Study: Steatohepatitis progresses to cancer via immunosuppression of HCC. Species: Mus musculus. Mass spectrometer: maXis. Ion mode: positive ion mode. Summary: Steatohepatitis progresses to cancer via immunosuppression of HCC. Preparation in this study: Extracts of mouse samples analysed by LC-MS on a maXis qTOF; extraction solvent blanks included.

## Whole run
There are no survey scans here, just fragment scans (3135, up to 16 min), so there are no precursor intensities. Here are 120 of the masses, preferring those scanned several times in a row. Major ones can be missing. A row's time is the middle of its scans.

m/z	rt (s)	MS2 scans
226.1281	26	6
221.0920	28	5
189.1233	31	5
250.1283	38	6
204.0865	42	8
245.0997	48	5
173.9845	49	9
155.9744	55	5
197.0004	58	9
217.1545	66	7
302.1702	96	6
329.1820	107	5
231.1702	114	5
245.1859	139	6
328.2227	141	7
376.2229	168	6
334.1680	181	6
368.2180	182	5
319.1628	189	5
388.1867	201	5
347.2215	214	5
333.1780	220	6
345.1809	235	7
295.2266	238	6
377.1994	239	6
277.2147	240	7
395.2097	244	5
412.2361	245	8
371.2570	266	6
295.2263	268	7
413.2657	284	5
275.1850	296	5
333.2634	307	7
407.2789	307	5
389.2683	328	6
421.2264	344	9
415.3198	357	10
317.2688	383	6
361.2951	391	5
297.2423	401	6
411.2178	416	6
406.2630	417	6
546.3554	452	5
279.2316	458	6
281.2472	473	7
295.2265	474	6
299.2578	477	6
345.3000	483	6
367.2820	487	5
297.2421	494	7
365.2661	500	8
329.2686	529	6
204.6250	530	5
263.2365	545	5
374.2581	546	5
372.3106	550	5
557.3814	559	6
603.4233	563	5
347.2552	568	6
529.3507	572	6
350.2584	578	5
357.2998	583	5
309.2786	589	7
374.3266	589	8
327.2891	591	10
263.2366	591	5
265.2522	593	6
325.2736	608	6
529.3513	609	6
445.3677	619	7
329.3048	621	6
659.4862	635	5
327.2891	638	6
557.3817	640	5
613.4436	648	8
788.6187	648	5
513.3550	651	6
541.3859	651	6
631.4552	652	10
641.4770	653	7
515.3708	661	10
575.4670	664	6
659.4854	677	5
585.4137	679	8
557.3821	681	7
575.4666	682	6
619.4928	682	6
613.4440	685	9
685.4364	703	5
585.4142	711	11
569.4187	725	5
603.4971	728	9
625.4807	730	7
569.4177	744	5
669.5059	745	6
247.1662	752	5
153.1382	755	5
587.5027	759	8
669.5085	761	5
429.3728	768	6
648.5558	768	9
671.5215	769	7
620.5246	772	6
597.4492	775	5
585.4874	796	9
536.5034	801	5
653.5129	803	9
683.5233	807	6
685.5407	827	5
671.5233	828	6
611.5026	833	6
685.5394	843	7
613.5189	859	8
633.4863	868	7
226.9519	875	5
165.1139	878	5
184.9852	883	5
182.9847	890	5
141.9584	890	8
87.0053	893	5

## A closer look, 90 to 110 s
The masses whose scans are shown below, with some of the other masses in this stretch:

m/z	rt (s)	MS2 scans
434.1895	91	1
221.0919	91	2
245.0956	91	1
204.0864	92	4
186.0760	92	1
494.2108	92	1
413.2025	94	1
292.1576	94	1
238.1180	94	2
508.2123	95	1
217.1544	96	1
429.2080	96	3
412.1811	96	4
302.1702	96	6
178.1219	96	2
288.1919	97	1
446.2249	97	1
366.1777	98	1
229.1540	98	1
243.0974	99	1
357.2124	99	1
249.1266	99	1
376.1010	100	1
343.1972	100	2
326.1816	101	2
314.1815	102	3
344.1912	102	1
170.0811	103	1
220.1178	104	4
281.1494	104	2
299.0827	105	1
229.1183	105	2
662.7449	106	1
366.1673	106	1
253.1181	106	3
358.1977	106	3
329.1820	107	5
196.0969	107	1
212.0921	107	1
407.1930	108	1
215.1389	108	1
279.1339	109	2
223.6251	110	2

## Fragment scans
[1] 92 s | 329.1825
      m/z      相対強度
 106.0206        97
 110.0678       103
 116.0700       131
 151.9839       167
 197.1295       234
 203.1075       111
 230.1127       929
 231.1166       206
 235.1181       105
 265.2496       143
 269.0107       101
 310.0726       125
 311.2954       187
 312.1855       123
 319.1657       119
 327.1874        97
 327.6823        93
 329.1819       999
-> Ion C14H25N4O5+, likely [M+H]+ of C14H24N4O5; structure open. A better scan would help confirm this.
Ranked candidates for C14H24N4O5 [M+H]+: Asn-Val-Pro, CC(C)C(NC(=O)C(N)CC(N)=O)C(=O)N1CCCC1C(=O)O 10% | Val-Asn-Pro, CC(C)C(N)C(=O)NC(CC(N)=O)C(=O)N1CCCC1C(=O)O 4% | other 86%
Assigned peaks: 329.1819 = C14H25N4O5+ (precursor) | 235.1181 = C11H15N4O2+ | 230.1127 = C9H16N3O4+ (C5H9NO lost) | 197.1295 = C10H17N2O2+ | 116.0700 = C5H10NO2+

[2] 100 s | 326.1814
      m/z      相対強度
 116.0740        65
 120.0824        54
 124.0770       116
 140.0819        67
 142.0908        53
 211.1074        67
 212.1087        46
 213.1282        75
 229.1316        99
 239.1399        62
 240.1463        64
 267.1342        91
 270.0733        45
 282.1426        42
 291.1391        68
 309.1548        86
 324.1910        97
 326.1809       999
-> Neutral losses: NH3 to 309.1548. Small ions: 140.0819 C6H10N3O+.

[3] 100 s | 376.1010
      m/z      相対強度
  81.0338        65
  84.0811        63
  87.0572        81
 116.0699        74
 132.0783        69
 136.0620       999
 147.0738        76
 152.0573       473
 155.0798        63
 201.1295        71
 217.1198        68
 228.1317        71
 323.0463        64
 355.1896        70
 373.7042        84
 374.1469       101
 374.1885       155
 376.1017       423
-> Small ions: 116.0699 C5H10NO2+, 84.0811 C5H10N+, 81.0338 C5H5O+.

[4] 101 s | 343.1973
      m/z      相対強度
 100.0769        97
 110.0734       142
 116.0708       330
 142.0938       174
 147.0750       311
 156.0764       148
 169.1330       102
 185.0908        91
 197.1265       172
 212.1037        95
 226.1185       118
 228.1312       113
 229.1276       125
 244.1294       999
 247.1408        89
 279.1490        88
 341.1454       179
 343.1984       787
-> Tentatively Val-Pro-Gln, CC(C)C(N)C(=O)N1CCCC1C(=O)NC(CCC(N)=O)C(=O)O or a related isomer (C15H26N4O5, [M+H]+). A better scan would help confirm this.
Assigned peaks: 343.1984 = C15H27N4O5+ (precursor) | 247.1408 = C9H19N4O4+ (C6H8O lost) | 244.1294 = C10H18N3O4+ (C5H9NO lost) | 226.1185 = C10H16N3O3+ | 212.1037 = C9H14N3O3+ | 169.1330 = C9H17N2O+ | 156.0764 = C6H10N3O2+ | 116.0708 = C5H10NO2+

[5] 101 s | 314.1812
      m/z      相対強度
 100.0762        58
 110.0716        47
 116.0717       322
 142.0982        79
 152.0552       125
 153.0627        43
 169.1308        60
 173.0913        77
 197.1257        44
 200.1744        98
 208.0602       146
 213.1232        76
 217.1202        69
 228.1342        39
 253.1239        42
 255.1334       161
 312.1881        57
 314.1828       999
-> Small ions: 173.0913 C7H13N2O3+, 100.0762 C5H10NO+.

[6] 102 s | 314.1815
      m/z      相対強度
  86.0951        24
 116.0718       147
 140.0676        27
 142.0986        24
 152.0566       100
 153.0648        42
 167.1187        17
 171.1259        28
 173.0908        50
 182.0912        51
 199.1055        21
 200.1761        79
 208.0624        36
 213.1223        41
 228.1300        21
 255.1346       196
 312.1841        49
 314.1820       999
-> Small ions: 167.1187 C9H15N2O+.

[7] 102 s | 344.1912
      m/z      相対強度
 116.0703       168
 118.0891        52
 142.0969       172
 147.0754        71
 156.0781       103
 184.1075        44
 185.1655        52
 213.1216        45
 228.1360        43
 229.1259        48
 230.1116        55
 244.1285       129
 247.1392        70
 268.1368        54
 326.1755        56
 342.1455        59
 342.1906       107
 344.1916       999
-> Small ions: 142.0969 C6H12N3O+, 116.0703 C5H10NO2+.

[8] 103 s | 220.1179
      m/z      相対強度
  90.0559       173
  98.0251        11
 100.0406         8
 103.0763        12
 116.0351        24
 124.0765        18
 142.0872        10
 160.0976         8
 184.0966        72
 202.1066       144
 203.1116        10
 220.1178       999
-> [M+H]+, C9H17NO5, CC(C)(CO)C(O)C(=O)NCCC(=O)O, pantothenic acid [level 2] Isomers are not excluded. Compound class: Organic oxygen compounds / Organooxygen compounds.
Assigned peaks: 220.1178 = C9H18NO5+ (precursor) | 202.1066 = C9H16NO4+ (H2O lost) | 184.0966 = C9H14NO3+ (2 H2O lost) | 160.0976 = C7H14NO3+ (*CNC(=O)C(O)C(C)(C)CO) | 142.0872 = C7H12NO2+ (C2H6O3 lost) | 124.0765 = C7H10NO+ | 116.0351 = C4H6NO3+ (*C(=O)NCCC(=O)O) | 103.0763 = C5H11O2+ (*C(O)C(C)(C)CO) | 90.0559 = C3H8NO2+

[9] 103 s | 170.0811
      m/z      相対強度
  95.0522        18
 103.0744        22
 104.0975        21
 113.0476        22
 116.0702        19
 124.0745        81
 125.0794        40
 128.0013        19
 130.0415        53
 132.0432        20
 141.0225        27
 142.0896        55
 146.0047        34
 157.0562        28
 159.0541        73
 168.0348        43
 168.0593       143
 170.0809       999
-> Ion formula probably C8H12NO3+.

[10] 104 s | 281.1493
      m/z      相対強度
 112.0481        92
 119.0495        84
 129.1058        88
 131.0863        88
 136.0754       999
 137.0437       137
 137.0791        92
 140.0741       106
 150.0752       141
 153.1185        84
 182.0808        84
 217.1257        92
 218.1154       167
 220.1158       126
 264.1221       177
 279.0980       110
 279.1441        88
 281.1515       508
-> Ion C14H21N2O4+, likely [M+H]+ of C14H20N2O4; structure open. Likely class: Carboxylic acids and derivatives.
Ranked candidates for C14H20N2O4 [M+H]+: CCCC(NC(=O)C(N)Cc1ccc(O)cc1)C(=O)O (in silico) 5% | Tyrosyl-Valine, CC(C)C(NC(=O)C(N)Cc1ccc(O)cc1)C(=O)O 4% | CCCC(N)C(=O)NC(Cc1ccc(O)cc1)C(=O)O 3% | other 88%
Assigned peaks: 281.1515 = C14H21N2O4+ (precursor) | 264.1221 = C14H18NO4+ (NH3 lost) | 182.0808 = C9H12NO3+ (C5H9NO lost) | 136.0754 = C8H10NO+ | 131.0863 = C10H11+ | 119.0495 = C8H7O+

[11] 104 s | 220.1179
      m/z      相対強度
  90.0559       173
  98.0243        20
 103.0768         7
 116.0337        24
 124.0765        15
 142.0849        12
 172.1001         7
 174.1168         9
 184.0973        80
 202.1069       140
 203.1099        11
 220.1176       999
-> pantothenic acid, C9H17NO5, [M+H]+, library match (level 2). SMILES CC(C)(CO)C(O)C(=O)NCCC(=O)O.
Assigned peaks: 220.1176 = C9H18NO5+ (precursor) | 202.1069 = C9H16NO4+ (H2O lost) | 184.0973 = C9H14NO3+ (2 H2O lost) | 124.0765 = C7H10NO+ | 116.0337 = C4H6NO3+ (*C(=O)NCCC(=O)O) | 98.0243 = C4H4NO2+ | 90.0559 = C3H8NO2+

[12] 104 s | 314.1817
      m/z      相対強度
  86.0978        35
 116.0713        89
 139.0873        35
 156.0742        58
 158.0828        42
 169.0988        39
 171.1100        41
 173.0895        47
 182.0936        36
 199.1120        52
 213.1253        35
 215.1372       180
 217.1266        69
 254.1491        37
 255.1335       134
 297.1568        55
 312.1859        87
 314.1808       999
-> Ion formula probably C13H24N5O4+. This spectrum alone may not be enough to confirm it.
Assigned peaks: 314.1808 = C13H24N5O4+ (precursor) | 297.1568 = C13H21N4O4+ (NH3 lost) | 255.1335 = C12H19N2O4+ (CH5N3 lost) | 254.1491 = C12H20N3O3+ (CH4N2O lost) | 182.0936 = C10H14O3+• | 139.0873 = C7H11N2O+ | 116.0713 = C5H10NO2+

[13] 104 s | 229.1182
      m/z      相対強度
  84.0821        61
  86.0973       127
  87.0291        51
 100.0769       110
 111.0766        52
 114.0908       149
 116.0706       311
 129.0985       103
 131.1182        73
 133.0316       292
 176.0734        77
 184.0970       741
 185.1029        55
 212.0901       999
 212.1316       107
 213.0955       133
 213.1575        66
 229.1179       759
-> Composition C10H17N2O4+; not identified further. A better scan would help confirm this.

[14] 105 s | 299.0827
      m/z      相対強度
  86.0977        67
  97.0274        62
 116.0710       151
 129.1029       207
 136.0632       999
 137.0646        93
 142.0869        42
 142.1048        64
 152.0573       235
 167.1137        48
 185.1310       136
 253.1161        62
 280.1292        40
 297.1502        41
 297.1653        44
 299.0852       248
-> Small ions: 129.1029 C6H13N2O+, 116.0710 C5H10NO2+.

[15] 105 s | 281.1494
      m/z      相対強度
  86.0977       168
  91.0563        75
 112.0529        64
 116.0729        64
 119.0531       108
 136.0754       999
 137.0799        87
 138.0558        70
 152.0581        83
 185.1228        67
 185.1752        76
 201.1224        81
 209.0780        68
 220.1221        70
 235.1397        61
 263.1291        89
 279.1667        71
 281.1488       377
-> Tentatively Tyrosyl-Valine, CC(C)C(NC(=O)C(N)Cc1ccc(O)cc1)C(=O)O or a related isomer (C14H20N2O4, [M+H]+).
Ranked candidates for C14H20N2O4 [M+H]+: Tyrosyl-Valine, CC(C)C(NC(=O)C(N)Cc1ccc(O)cc1)C(=O)O 42% | other 58%
Assigned peaks: 281.1488 = C14H21N2O4+ (precursor) | 201.1224 = C9H17N2O3+ (C5H4O lost) | 138.0558 = C7H8NO2+ | 136.0754 = C8H10NO+

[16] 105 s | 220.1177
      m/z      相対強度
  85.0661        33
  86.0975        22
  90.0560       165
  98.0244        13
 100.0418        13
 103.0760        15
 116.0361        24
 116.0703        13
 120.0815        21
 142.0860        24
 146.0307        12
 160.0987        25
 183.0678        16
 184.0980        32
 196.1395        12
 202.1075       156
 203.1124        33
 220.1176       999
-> Likely pantothenic acid, CC(C)(CO)C(O)C(=O)NCCC(=O)O (C9H17NO5, [M+H]+). Likely class: Organooxygen compounds. A better scan would help confirm this.
Ranked candidates for C9H17NO5 [M+H]+: pantothenic acid, CC(C)(CO)C(O)C(=O)NCCC(=O)O 87% | other 13%
Assigned peaks: 220.1176 = C9H18NO5+ (precursor) | 202.1075 = C9H16NO4+ (H2O lost) | 184.0980 = C9H14NO3+ (2 H2O lost) | 142.0860 = C7H12NO2+ (C2H6O3 lost) | 120.0815 = C8H10N+ | 116.0703 = C5H10NO2+ | 103.0760 = C5H11O2+ (*C(O)C(C)(C)CO) | 98.0244 = C4H4NO2+ | 90.0560 = C3H8NO2+ | 86.0975 = C5H12N+

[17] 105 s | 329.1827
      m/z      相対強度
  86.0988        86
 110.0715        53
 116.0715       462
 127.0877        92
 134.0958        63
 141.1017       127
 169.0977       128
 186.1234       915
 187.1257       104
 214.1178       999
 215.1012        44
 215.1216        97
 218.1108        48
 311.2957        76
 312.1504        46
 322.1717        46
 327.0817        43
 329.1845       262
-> Tentatively Asn-Val-Pro, CC(C)C(NC(=O)C(N)CC(N)=O)C(=O)N1CCCC1C(=O)O or a related isomer (C14H24N4O5, [M+H]+).
Ranked candidates for C14H24N4O5 [M+H]+: Asn-Val-Pro, CC(C)C(NC(=O)C(N)CC(N)=O)C(=O)N1CCCC1C(=O)O 43% | other 57%
Assigned peaks: 329.1845 = C14H25N4O5+ (precursor) | 214.1178 = C9H16N3O3+ | 186.1234 = C8H16N3O2+ | 169.0977 = C8H13N2O2+ | 141.1017 = C7H13N2O+ | 134.0958 = C9H12N+ | 116.0715 = C5H10NO2+ | 110.0715 = C5H8N3+

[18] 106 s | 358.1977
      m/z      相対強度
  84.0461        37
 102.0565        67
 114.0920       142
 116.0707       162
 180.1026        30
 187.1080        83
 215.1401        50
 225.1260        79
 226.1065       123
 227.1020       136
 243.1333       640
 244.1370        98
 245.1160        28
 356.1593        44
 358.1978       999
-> Ion C16H28N3O6+, likely [M+H]+ of C16H27N3O6; structure open.
Ranked candidates for C16H27N3O6 [M+H]+: NCCCCCC(=O)NC(CCC(=O)O)C(=O)N1CCCC1C(=O)O (in silico) 17% | other 83%
Assigned peaks: 358.1978 = C16H28N3O6+ (precursor) | 243.1333 = C11H19N2O4+ | 227.1020 = C10H15N2O4+ | 226.1065 = C11H16NO4+ | 225.1260 = C14H15N3+• | 215.1401 = C10H19N2O3+ | 187.1080 = C8H15N2O3+ | 180.1026 = C10H14NO2+ | 116.0707 = C5H10NO2+ | 114.0920 = C6H12NO+

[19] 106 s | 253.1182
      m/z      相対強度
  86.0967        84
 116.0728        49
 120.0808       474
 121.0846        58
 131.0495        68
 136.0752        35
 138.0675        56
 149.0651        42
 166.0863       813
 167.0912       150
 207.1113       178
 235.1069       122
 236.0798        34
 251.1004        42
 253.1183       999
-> [M+H]+ of C12H16N2O4; probably Ser-phe, NC(CO)C(=O)NC(Cc1ccccc1)C(=O)O or a near isomer. Likely class: Carboxylic acids and derivatives.
Assigned peaks: 253.1183 = C12H17N2O4+ (precursor) | 235.1069 = C12H15N2O3+ (H2O lost) | 166.0863 = C9H12NO2+ (C3H5NO2 lost) | 136.0752 = C8H10NO+ | 131.0495 = C9H7O+ | 120.0808 = C8H10N+ | 86.0967 = C5H12N+

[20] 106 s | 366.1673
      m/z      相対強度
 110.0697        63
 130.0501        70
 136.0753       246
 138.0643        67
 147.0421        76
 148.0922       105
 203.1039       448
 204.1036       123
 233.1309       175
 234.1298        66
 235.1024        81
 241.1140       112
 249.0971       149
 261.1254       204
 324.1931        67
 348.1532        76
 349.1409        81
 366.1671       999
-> Ion formula probably C20H25NNaO4+.
Assigned peaks: 366.1671 = C20H25NNaO4+ (precursor) | 349.1409 = C20H22NaO4+ (NH3 lost) | 261.1254 = C17H18NaO+ | 249.0971 = C11H16NNaO4+• | 203.1039 = C11H16NaO2+ | 147.0421 = C7H8NaO2+ | 136.0753 = C8H10NO+ | 130.0501 = C5H8NO3+

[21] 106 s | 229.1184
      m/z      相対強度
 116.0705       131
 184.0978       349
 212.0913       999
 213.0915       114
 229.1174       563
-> Ion C10H17N2O4+, likely [M+H]+ of C10H16N2O4; structure open. Likely class: Carboxylic acids and derivatives.
Ranked candidates for C10H16N2O4 [M+H]+: NC(=O)CCCC(=O)N1CCCC1C(=O)O (in silico) 21% | other 79%
Assigned peaks: 229.1174 = C10H17N2O4+ (precursor) | 212.0913 = C10H14NO4+ (NH3 lost) | 184.0978 = C9H14NO3+ (CH3NO lost) | 116.0705 = C5H10NO2+

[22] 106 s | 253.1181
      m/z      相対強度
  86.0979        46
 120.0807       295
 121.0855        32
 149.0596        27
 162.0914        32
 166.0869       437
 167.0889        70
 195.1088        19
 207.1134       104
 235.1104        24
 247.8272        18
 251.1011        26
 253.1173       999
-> [M+H]+ of C12H16N2O4; probably Ser-phe, NC(CO)C(=O)NC(Cc1ccccc1)C(=O)O or a near isomer. Likely class: Carboxylic acids and derivatives.
Assigned peaks: 253.1173 = C12H17N2O4+ (precursor) | 207.1134 = C11H15N2O2+ (CH2O2 lost) | 166.0869 = C9H12NO2+ (C3H5NO2 lost) | 162.0914 = C10H12NO+ (C2H5NO3 lost) | 149.0596 = C9H9O2+ | 120.0807 = C8H10N+

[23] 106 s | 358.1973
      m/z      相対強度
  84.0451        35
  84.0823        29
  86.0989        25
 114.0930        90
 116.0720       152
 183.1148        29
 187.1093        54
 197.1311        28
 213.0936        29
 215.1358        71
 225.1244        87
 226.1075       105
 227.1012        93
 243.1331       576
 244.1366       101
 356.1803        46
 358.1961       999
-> Ion formula probably C16H28N3O6+. A better scan would help confirm this.
Ranked candidates for C16H27N3O6 [M+H]+: Pro-Glu-Ile, CCC(C)C(NC(=O)C(CCC(=O)O)NC(=O)C1CCCN1)C(=O)O 11% | other 89%
Assigned peaks: 358.1961 = C16H28N3O6+ (precursor) | 243.1331 = C11H19N2O4+ | 226.1075 = C11H16NO4+ | 225.1244 = C11H17N2O3+ | 84.0451 = C4H6NO+

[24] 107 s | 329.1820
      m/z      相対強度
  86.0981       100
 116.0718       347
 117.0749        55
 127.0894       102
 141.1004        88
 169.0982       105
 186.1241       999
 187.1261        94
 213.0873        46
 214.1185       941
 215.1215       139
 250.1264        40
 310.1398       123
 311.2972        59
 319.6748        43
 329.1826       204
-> Ion C14H25N4O5+, likely [M+H]+ of C14H24N4O5; structure open. A better scan would help confirm this.
Assigned peaks: 329.1826 = C14H25N4O5+ (precursor) | 214.1185 = C9H16N3O3+ | 213.0873 = C9H13N2O4+ | 186.1241 = C8H16N3O2+ | 169.0982 = C8H13N2O2+

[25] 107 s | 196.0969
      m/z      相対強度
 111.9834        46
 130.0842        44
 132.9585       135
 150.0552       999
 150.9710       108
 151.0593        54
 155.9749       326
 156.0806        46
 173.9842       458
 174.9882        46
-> Composition C10H14NO3+; not identified further. Much of the strong signal is not assigned to this ion.

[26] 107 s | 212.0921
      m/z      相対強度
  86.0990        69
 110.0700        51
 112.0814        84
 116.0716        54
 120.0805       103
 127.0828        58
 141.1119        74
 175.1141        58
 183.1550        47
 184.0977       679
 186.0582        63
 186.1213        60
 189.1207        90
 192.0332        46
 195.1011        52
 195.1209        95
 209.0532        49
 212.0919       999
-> Elutes with scan 21, and the two masses fit one molecule, C10H16N2O4, as [M+H]+ there and [M+H-NH3]+ here. The ion is then C10H14NO4+.
Assigned peaks: 212.0919 = C10H14NO4+ (precursor) | 184.0977 = C9H14NO3+ (CO lost) | 120.0805 = C8H10N+ (C2H4O4 lost) | 116.0716 = C5H10NO2+ (C5H4O2 lost)

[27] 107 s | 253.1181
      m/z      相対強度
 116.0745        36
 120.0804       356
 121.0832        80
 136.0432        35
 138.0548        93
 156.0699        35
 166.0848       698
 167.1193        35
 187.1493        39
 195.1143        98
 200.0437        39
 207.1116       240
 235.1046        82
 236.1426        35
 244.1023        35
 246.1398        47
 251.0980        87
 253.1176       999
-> Composition C12H17N2O4+; not identified further.

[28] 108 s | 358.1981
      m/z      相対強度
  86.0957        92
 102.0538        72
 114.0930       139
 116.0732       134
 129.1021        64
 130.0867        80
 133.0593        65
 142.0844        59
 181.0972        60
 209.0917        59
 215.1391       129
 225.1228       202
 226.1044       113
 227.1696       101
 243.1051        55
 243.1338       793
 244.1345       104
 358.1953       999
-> Ion C16H28N3O6+, likely [M+H]+ of C16H27N3O6; structure open. Likely class: Carboxylic acids and derivatives. A better scan would help confirm this.
Ranked candidates for C16H27N3O6 [M+H]+: NCCCCCC(=O)NC(CCC(=O)O)C(=O)N1CCCC1C(=O)O (in silico) 15% | other 85%
Assigned peaks: 358.1953 = C16H28N3O6+ (precursor) | 243.1338 = C11H19N2O4+ | 226.1044 = C6H16N3O6+ | 225.1228 = C11H17N2O3+ | 215.1391 = C10H19N2O3+ | 209.0917 = C10H13N2O3+ | 181.0972 = C9H13N2O2+ | 130.0867 = C6H12NO2+ | 129.1021 = C6H13N2O+ | 86.0957 = C5H12N+

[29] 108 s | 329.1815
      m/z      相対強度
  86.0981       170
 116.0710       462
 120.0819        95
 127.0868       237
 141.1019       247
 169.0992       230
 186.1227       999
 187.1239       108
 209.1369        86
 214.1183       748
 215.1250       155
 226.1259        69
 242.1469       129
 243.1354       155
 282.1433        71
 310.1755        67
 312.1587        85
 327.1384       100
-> Ion C14H25N4O5+, likely [M+H]+ of C14H24N4O5; structure open. A better scan would help confirm this.
Assigned peaks: 243.1354 = C11H19N2O4+ (C3H6N2O lost) | 214.1183 = C9H16N3O3+ | 141.1019 = C7H13N2O+ | 127.0868 = C6H11N2O+ | 116.0710 = C5H10NO2+

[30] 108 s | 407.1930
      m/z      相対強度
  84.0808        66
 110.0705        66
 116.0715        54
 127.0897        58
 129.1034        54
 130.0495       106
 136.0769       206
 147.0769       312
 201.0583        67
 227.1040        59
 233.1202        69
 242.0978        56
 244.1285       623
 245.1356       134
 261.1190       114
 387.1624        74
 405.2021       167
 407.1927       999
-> Ion formula probably C19H27N4O6+. This spectrum alone may not be enough to confirm it.
Assigned peaks: 407.1927 = C19H27N4O6+ (precursor) | 261.1190 = C9H17N4O5+ | 244.1285 = C10H18N3O4+ | 242.0978 = C18H12N+ | 233.1202 = C17H15N+• | 227.1040 = C10H15N2O4+ | 147.0769 = C5H11N2O3+ | 130.0495 = C5H8NO3+ | 116.0715 = C5H10NO2+ | 110.0705 = C5H8N3+ | 84.0808 = C5H10N+

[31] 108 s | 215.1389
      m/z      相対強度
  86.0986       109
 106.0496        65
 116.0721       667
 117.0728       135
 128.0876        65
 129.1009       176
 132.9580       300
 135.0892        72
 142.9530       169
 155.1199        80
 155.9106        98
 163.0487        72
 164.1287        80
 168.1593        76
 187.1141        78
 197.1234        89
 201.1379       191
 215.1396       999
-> Composition C10H19N2O3+; not identified further. A better scan would help confirm this.

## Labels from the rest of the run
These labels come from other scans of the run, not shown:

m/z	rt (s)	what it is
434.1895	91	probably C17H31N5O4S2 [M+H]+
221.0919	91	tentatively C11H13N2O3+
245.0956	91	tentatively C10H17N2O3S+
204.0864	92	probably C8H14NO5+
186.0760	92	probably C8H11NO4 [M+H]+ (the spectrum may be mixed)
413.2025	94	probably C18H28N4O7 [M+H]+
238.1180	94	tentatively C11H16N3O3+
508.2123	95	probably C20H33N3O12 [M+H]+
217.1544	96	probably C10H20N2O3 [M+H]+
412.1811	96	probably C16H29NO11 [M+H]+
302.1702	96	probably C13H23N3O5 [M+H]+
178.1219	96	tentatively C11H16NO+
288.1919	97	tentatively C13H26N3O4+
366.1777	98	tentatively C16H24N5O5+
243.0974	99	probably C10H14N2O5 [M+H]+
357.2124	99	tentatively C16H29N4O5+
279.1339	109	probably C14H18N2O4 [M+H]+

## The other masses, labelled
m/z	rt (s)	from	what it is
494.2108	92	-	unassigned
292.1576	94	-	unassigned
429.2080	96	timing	probably [M+NH4]+ of the molecule that gives 412.1811 (C16H29NO11)
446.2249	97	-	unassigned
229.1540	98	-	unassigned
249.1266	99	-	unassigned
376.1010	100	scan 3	unassigned
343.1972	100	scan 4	tentatively Val-Pro-Gln or an isomer, C15H26N4O5 [M+H]+
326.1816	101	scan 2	unassigned
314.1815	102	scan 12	tentatively C13H24N5O4+
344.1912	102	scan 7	unassigned
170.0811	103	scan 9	tentatively C8H12NO3+
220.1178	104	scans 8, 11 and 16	putatively pantothenic acid, C9H17NO5 [M+H]+
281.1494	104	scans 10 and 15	tentatively Tyrosyl-Valine or an isomer, C14H20N2O4 [M+H]+
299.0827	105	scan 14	unassigned
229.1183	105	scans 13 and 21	probably C10H16N2O4 [M+H]+
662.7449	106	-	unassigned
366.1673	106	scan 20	tentatively C20H25NNaO4+
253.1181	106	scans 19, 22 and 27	likely Ser-phe or an isomer, C12H16N2O4 [M+H]+
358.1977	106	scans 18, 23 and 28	probably C16H27N3O6 [M+H]+
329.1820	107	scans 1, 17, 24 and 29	tentatively Asn-Val-Pro or an isomer, C14H24N4O5 [M+H]+
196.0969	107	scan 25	probably C10H14NO3+ (the spectrum may be mixed)
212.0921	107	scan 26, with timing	probably [M+H-NH3]+ of the molecule that gives 229.1183 (C10H16N2O4)
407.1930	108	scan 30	tentatively C19H27N4O6+
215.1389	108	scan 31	probably C10H19N2O3+
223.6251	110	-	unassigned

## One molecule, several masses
- At 96 s, 2 masses probably come from one molecule, C16H29NO11: 412.1811 [M+H]+ and 429.2080 [M+NH4]+.
- At 105 s, 2 masses probably come from one molecule, C10H16N2O4: 229.1183 [M+H]+ and 212.0921 [M+H-NH3]+.